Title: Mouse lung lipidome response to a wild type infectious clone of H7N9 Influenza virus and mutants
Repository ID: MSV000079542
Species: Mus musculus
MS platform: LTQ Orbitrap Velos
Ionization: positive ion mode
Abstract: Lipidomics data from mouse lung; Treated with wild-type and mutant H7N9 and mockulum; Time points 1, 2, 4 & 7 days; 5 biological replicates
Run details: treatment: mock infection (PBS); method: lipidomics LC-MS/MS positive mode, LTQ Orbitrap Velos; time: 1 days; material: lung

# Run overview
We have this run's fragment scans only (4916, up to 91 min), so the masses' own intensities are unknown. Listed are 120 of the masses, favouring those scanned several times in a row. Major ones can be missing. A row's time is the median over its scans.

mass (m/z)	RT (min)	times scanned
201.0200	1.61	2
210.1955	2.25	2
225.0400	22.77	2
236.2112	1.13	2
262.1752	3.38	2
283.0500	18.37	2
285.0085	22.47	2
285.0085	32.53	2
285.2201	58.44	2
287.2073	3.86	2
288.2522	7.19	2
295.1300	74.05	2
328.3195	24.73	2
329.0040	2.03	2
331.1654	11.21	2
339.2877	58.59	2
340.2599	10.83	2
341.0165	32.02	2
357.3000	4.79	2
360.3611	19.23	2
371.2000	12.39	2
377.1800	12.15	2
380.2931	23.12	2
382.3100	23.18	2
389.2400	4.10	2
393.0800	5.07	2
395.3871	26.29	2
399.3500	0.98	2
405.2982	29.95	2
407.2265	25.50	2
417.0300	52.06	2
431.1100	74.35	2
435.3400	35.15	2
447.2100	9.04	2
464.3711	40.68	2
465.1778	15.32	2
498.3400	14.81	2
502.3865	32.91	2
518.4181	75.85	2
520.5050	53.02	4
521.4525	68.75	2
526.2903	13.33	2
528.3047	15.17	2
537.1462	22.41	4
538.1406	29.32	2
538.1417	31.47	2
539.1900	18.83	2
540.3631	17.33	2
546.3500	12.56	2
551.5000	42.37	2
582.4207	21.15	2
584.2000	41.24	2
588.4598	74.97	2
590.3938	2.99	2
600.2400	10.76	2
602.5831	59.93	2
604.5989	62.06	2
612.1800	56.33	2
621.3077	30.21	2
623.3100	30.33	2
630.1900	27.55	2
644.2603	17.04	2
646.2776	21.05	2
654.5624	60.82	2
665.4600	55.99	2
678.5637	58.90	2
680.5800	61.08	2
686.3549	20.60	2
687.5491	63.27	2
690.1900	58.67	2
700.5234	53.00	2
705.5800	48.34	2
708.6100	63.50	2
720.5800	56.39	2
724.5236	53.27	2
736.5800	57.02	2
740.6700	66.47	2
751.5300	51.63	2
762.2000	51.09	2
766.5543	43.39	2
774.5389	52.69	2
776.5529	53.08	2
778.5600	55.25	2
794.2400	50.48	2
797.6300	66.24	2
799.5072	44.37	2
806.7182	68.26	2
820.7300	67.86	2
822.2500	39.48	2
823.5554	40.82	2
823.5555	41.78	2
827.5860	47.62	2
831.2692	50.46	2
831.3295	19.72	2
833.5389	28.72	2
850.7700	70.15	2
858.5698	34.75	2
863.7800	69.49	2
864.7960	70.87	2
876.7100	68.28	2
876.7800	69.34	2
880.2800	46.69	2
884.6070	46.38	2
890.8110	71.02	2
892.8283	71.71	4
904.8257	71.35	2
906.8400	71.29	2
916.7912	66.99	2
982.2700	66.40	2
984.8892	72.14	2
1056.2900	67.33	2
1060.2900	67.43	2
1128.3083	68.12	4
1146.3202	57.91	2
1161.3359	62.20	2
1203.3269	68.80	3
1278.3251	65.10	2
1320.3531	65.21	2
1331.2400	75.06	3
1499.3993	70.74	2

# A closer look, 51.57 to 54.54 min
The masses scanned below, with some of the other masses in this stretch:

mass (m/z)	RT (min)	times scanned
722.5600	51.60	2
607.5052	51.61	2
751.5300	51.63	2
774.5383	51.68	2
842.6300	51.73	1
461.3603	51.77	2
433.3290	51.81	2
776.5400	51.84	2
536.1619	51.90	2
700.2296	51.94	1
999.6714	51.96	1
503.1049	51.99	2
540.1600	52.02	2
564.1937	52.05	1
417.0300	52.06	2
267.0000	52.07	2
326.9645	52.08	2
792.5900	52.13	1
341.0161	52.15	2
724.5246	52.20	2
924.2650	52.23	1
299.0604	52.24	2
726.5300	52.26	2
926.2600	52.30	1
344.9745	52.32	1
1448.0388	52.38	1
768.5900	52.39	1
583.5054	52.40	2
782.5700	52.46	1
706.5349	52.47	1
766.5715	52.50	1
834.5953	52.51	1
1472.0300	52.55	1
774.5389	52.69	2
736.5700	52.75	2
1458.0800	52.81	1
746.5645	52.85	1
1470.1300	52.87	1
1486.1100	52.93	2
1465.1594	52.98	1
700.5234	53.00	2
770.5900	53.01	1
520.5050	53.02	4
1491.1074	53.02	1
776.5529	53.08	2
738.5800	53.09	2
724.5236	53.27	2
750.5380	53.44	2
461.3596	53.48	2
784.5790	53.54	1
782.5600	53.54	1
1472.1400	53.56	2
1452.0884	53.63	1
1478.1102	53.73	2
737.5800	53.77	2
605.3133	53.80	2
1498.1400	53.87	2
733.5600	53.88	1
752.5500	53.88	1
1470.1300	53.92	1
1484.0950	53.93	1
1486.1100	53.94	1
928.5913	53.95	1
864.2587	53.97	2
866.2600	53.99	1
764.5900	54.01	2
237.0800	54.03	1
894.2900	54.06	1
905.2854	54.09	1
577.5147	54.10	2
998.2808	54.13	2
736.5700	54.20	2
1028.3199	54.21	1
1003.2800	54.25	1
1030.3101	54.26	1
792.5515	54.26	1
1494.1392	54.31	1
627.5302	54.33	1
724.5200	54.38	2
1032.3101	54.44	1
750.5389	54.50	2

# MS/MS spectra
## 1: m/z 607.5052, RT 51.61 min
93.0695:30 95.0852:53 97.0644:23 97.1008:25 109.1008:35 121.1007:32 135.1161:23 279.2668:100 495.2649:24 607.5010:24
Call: Ion formula probably C41H67O3+.
Peaks:
  93.0695 = C7H9+
  95.0852 = C7H11+
  97.0644 = C6H9O+
  97.1008 = C7H13+
  109.1008 = C8H13+
  121.1007 = C9H13+
  135.1161 = C10H15+
  279.2668 = C19H35O+
  607.5010 = C41H67O3+ (precursor)

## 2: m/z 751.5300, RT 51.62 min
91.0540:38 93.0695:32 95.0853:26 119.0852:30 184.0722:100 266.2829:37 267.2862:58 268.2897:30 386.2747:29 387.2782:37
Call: Small ions: 119.0852 C9H11+, 95.0853 C7H11+, 93.0695 C7H9+, 91.0540 C7H7+. Often a marker: 91.0540 (benzyl or tropylium); isomers are possible.

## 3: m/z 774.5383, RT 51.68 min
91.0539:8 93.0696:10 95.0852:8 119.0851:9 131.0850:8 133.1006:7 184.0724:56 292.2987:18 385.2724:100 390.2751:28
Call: Ion formula C45H77NO7P+; adduct and structure open. Estimated probability 1.00. Class: Glycerophospholipids.
Peaks:
  91.0539 = C7H7+
  93.0696 = C7H9+
  95.0852 = C7H11+
  119.0851 = C9H11+
  131.0850 = C10H11+
  133.1006 = C10H13+
  184.0724 = C5H15NO4P+
  292.2987 = C20H38N+
  385.2724 = C25H37O3+
  390.2751 = C20H41NO4P+

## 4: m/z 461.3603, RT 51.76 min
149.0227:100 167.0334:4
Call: Likely formula C29H48O4 ([M+H]+, ion C29H49O4+). Estimated probability 0.91. Class: Benzene and substituted derivatives.
Peaks:
  149.0227 = C8H5O3+
Chance of each structure for C29H48O4 [M+H]+:
  1-O-decyl 2-O-undecyl benzene-1,2-dicarboxylate, CCCCCCCCCCCOC(=O)c1ccccc1C(=O)OCCCCCCCCCC: 0.16
  2-henicosoxycarbonylbenzoic acid, CCCCCCCCCCCCCCCCCCCCCOC(=O)c1ccccc1C(=O)O: 0.10
  2-O-heptan-2-yl 1-O-tetradecyl benzene-1,2-dicarboxylate, CCCCCCCCCCCCCCOC(=O)c1ccccc1C(=O)OC(C)CCCCC: 0.03
  something else: 0.71

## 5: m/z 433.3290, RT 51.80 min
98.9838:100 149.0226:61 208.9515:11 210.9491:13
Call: Ion formula probably C27H45O4+. Some main peaks are unassigned, so the spectrum may be mixed.

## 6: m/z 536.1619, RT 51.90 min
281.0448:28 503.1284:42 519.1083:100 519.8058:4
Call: Reads as siloxane background ion. This scan alone may not settle the call. Estimated probability 0.93.

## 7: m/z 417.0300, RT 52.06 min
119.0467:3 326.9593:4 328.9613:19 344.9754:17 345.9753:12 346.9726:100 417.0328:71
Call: Reads as inorganic or metal-containing ion. This scan alone may not settle the call. Estimated probability 0.56.

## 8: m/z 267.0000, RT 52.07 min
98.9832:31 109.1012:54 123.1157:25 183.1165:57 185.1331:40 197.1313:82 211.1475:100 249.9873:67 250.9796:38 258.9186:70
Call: No annotation.

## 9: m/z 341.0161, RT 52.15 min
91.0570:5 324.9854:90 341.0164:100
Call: Ranked ion formulas (unconfirmed): C14H14ClN2O2S2+ 0.33.

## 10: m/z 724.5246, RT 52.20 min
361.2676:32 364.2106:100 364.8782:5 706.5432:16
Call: Ion formula C41H75NO7P+; adduct and structure open. This scan alone may not settle the call.

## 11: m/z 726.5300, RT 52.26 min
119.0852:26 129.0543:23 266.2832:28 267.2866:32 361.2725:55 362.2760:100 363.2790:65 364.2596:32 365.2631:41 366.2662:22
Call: Ion formula C41H75NO7P+; adduct and structure open. Estimated probability 0.94. Class: Glycerophospholipids. The selected precursor is its M+2 isotope peak.

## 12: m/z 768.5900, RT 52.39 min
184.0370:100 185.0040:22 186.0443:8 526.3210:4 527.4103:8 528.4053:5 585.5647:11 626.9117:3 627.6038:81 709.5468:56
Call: Tentatively the lipid PC O-36:4 (C44H82NO7P, [M+H]+). This scan alone may not settle the call. Estimated probability 0.60.
Peaks:
  184.0370 = C4H11NO5P+
  627.6038 = C43H79O2+ loss of CH4NO5P
  709.5468 = C42H78O6P+ loss of C2H5NO

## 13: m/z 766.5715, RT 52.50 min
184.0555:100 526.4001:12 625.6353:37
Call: Ion formula probably C44H81NO7P+. This scan alone may not settle the call. Some main peaks are unassigned, so the spectrum may be mixed.

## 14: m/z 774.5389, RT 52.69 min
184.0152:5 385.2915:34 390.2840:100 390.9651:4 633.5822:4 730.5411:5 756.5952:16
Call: Ion formula C45H77NO7P+; adduct and structure open. This scan alone may not settle the call.

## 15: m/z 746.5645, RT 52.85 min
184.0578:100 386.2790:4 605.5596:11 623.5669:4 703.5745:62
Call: Ion formula probably C41H81NO8P+. This scan alone may not settle the call.

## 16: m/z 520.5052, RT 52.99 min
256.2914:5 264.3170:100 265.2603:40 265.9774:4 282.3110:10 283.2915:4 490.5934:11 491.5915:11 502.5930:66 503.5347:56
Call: Ion formula C34H66NO2+; adduct and structure open. This scan alone may not settle the call. Some main peaks are unassigned, so the spectrum may be mixed.

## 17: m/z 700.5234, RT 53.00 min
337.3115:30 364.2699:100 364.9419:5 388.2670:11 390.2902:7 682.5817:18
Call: Ion formula C39H75NO7P+; adduct and structure open. This scan alone may not settle the call.

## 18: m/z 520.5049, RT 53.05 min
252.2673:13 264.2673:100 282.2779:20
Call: Lipid: Cer 18:1;O2/16:0 (C34H67NO3, [M+H-H2O]+).
Peaks:
  252.2673 = C17H34N+
  264.2673 = C18H34N+
  282.2779 = C18H36NO+

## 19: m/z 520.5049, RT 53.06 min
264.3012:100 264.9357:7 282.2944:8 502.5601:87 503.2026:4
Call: Ion formula C34H66NO2+; adduct and structure open. This scan alone may not settle the call. Some main peaks are unassigned, so the spectrum may be mixed.

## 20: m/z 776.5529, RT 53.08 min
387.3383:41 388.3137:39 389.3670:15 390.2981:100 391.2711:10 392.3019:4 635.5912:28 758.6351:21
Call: Ion formula C45H79NO7P+; adduct and structure open. Estimated probability 0.98. Class: Glycerophospholipids. This scan alone may not settle the call.
Peaks:
  390.2981 = C24H40NO3+

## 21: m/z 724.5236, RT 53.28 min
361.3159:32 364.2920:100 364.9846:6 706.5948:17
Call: Ion formula C41H75NO7P+; adduct and structure open. This scan alone may not settle the call.

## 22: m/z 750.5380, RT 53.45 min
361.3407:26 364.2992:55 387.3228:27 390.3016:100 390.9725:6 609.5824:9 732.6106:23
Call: Ion formula C43H77NO7P+; adduct and structure open. Estimated probability 0.97. Class: Glycerophospholipids. This scan alone may not settle the call.
Peaks:
  364.2992 = C26H38N+
  387.3228 = C26H43O2+

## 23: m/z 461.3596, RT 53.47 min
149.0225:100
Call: Ion formula probably C29H49O4+. Estimated probability 0.74. Class: Benzene and substituted derivatives.
Peaks:
  149.0225 = C8H5O3+
Chance of each structure for C29H48O4 [M+H]+:
  1-O-decyl 2-O-undecyl benzene-1,2-dicarboxylate, CCCCCCCCCCCOC(=O)c1ccccc1C(=O)OCCCCCCCCCC: 0.18
  1-O-decyl 2-O-(9-methyldecyl) benzene-1,2-dicarboxylate, CCCCCCCCCCOC(=O)c1ccccc1C(=O)OCCCCCCCCC(C)C: 0.08
  2-O-(8-methylnonyl) 1-O-undecyl benzene-1,2-dicarboxylate, CCCCCCCCCCCOC(=O)c1ccccc1C(=O)OCCCCCCCC(C)C: 0.05
  CCCCCCCCCCCCCCOC(=O)c1ccccc1C(=O)OC(C)CCC(C)C: 0.04
  something else: 0.65

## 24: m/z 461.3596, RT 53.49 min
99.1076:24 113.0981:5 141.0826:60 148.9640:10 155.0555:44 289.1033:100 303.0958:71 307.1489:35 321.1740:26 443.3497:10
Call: Ion formula probably C29H49O4+. This scan alone may not settle the call. Some main peaks are unassigned, so the spectrum may be mixed.

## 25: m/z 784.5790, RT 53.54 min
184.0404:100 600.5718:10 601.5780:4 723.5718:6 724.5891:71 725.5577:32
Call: Ion formula probably C44H83NO8P+. This scan alone may not settle the call.

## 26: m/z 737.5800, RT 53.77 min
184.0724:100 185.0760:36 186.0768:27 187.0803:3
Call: Tentatively the lipid PC O-32:0;O (C40H82NO8P, [M+H]+). The selected precursor is its M+1 isotope peak. Estimated probability 0.55.

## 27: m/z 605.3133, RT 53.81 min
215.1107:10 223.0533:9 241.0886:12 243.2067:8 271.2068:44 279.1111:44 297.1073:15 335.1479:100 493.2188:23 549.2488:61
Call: Ion formula C33H51O6P2+; adduct and structure open. This scan alone may not settle the call.

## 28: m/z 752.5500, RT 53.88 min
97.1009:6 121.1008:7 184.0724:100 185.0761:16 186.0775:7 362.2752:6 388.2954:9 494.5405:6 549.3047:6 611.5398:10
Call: Small ions: 121.1008 C9H13+, 97.1009 C7H13+.

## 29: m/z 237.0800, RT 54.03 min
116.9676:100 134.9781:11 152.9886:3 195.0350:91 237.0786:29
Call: Reads as inorganic or metal-containing ion. Estimated probability 0.93.

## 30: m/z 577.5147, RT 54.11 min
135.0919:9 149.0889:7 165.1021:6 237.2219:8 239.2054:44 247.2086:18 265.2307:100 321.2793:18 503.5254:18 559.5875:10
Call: Ion formula C37H69O4+; adduct and structure open. This scan alone may not settle the call. Some main peaks are unassigned, so the spectrum may be mixed.

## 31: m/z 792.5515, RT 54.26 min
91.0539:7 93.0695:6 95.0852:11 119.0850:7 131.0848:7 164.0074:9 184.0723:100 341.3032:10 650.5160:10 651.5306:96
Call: Ion formula probably C45H79NO8P+. Estimated probability 0.85. Class: Glycerophospholipids.
Peaks:
  91.0539 = C7H7+
  93.0695 = C7H9+
  95.0852 = C7H11+
  119.0850 = C9H11+
  131.0848 = C10H11+
  184.0723 = C5H15NO4P+
  341.3032 = C21H41O3+

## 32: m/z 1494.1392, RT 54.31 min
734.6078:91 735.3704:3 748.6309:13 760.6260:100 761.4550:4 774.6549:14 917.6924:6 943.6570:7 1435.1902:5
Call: Ion formula probably C80H164N2NaO16P2+. This ion alone may not settle the call. Some main peaks are unassigned, so the spectrum may be mixed.

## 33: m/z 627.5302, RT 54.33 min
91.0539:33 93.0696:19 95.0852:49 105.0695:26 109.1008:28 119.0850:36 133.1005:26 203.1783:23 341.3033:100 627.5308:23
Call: Ion formula probably C41H71O4+.
Peaks:
  91.0539 = C7H7+
  93.0696 = C7H9+
  95.0852 = C7H11+
  105.0695 = C8H9+
  109.1008 = C8H13+
  119.0850 = C9H11+
  133.1005 = C10H13+
  203.1783 = C15H23+
  341.3033 = C21H41O3+
  627.5308 = C41H71O4+ (precursor)

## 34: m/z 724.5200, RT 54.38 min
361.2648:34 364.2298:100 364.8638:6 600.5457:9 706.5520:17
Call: Ion formula C41H75NO7P+; adduct and structure open. Estimated probability 0.97. Class: Glycerophospholipids. This scan alone may not settle the call.

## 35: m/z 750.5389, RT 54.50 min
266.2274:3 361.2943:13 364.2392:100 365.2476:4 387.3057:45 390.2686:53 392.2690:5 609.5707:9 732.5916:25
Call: Ion formula C43H77NO7P+; adduct and structure open. Estimated probability 0.97. Class: Glycerophospholipids. This scan alone may not settle the call.

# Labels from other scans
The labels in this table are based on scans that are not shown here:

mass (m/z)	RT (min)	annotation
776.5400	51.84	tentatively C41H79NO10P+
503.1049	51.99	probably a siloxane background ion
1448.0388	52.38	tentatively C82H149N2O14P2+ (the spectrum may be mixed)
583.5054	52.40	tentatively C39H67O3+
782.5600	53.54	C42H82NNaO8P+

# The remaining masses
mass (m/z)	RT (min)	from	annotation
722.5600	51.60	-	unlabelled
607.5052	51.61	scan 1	tentatively C41H67O3+
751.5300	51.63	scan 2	unlabelled
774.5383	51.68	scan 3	C45H77NO7P+
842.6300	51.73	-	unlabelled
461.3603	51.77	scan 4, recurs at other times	probably C29H48O4 [M+H]+ (perhaps background, or a peak's tail)
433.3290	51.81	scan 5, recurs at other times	tentatively C27H45O4+ (the spectrum may be mixed) (perhaps background, or a peak's tail)
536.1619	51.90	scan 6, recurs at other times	probably a siloxane background ion (perhaps background, or a peak's tail)
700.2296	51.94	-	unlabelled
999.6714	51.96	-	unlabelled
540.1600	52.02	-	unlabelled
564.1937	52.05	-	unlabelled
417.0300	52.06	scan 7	probably an inorganic or metal-containing ion
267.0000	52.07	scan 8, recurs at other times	unlabelled (perhaps background, or a peak's tail)
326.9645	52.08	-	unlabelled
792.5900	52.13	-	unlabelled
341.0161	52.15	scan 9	unlabelled
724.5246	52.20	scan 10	probably C41H75NO7P+
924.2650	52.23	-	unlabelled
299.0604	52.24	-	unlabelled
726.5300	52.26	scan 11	perhaps an isotope peak of C41H75NO7P+
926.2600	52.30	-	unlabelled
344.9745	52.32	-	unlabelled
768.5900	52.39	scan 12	tentatively PC O-36:4, C44H82NO7P [M+H]+
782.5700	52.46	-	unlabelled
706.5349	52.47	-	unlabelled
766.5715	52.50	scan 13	tentatively C44H81NO7P+ (the spectrum may be mixed)
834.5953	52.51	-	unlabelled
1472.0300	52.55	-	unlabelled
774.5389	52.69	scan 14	probably C45H77NO7P+
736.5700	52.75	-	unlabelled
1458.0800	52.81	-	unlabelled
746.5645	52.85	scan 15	tentatively C41H81NO8P+
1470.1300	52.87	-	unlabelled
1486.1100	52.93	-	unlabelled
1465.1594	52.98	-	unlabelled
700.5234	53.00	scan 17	probably C39H75NO7P+
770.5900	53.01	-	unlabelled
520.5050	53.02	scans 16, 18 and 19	Cer 18:1;O2/16:0, C34H67NO3 [M+H-H2O]+
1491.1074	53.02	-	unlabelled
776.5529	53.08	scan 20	probably C45H79NO7P+
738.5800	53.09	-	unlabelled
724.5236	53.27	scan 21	probably C41H75NO7P+
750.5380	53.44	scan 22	probably C43H77NO7P+
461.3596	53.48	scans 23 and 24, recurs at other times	tentatively C29H49O4+ (perhaps background, or a peak's tail)
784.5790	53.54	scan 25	tentatively C44H83NO8P+
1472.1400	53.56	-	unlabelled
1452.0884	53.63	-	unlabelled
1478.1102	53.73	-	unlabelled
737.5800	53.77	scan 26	perhaps an isotope peak of C40H83NO8P+
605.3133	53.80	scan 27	probably C33H51O6P2+
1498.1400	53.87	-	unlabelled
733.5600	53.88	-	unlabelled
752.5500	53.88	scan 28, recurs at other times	unlabelled (perhaps background, or a peak's tail)
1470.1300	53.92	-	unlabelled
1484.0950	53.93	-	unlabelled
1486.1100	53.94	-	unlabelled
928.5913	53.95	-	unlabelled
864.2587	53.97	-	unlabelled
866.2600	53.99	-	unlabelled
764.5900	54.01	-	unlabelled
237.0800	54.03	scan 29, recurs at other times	probably an inorganic or metal-containing ion (perhaps background, or a peak's tail)
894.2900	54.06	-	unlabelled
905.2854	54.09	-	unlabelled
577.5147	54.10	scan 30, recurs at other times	probably C37H69O4+ (the spectrum may be mixed) (perhaps background, or a peak's tail)
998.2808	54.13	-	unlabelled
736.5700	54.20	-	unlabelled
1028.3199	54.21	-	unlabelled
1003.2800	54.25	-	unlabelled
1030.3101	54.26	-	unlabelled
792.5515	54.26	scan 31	tentatively C45H79NO8P+
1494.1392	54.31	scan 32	tentatively C80H164N2NaO16P2+ (the spectrum may be mixed)
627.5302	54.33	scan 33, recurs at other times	tentatively C41H71O4+ (perhaps background, or a peak's tail)
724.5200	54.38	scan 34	probably C41H75NO7P+
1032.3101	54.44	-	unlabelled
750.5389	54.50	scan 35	probably C43H77NO7P+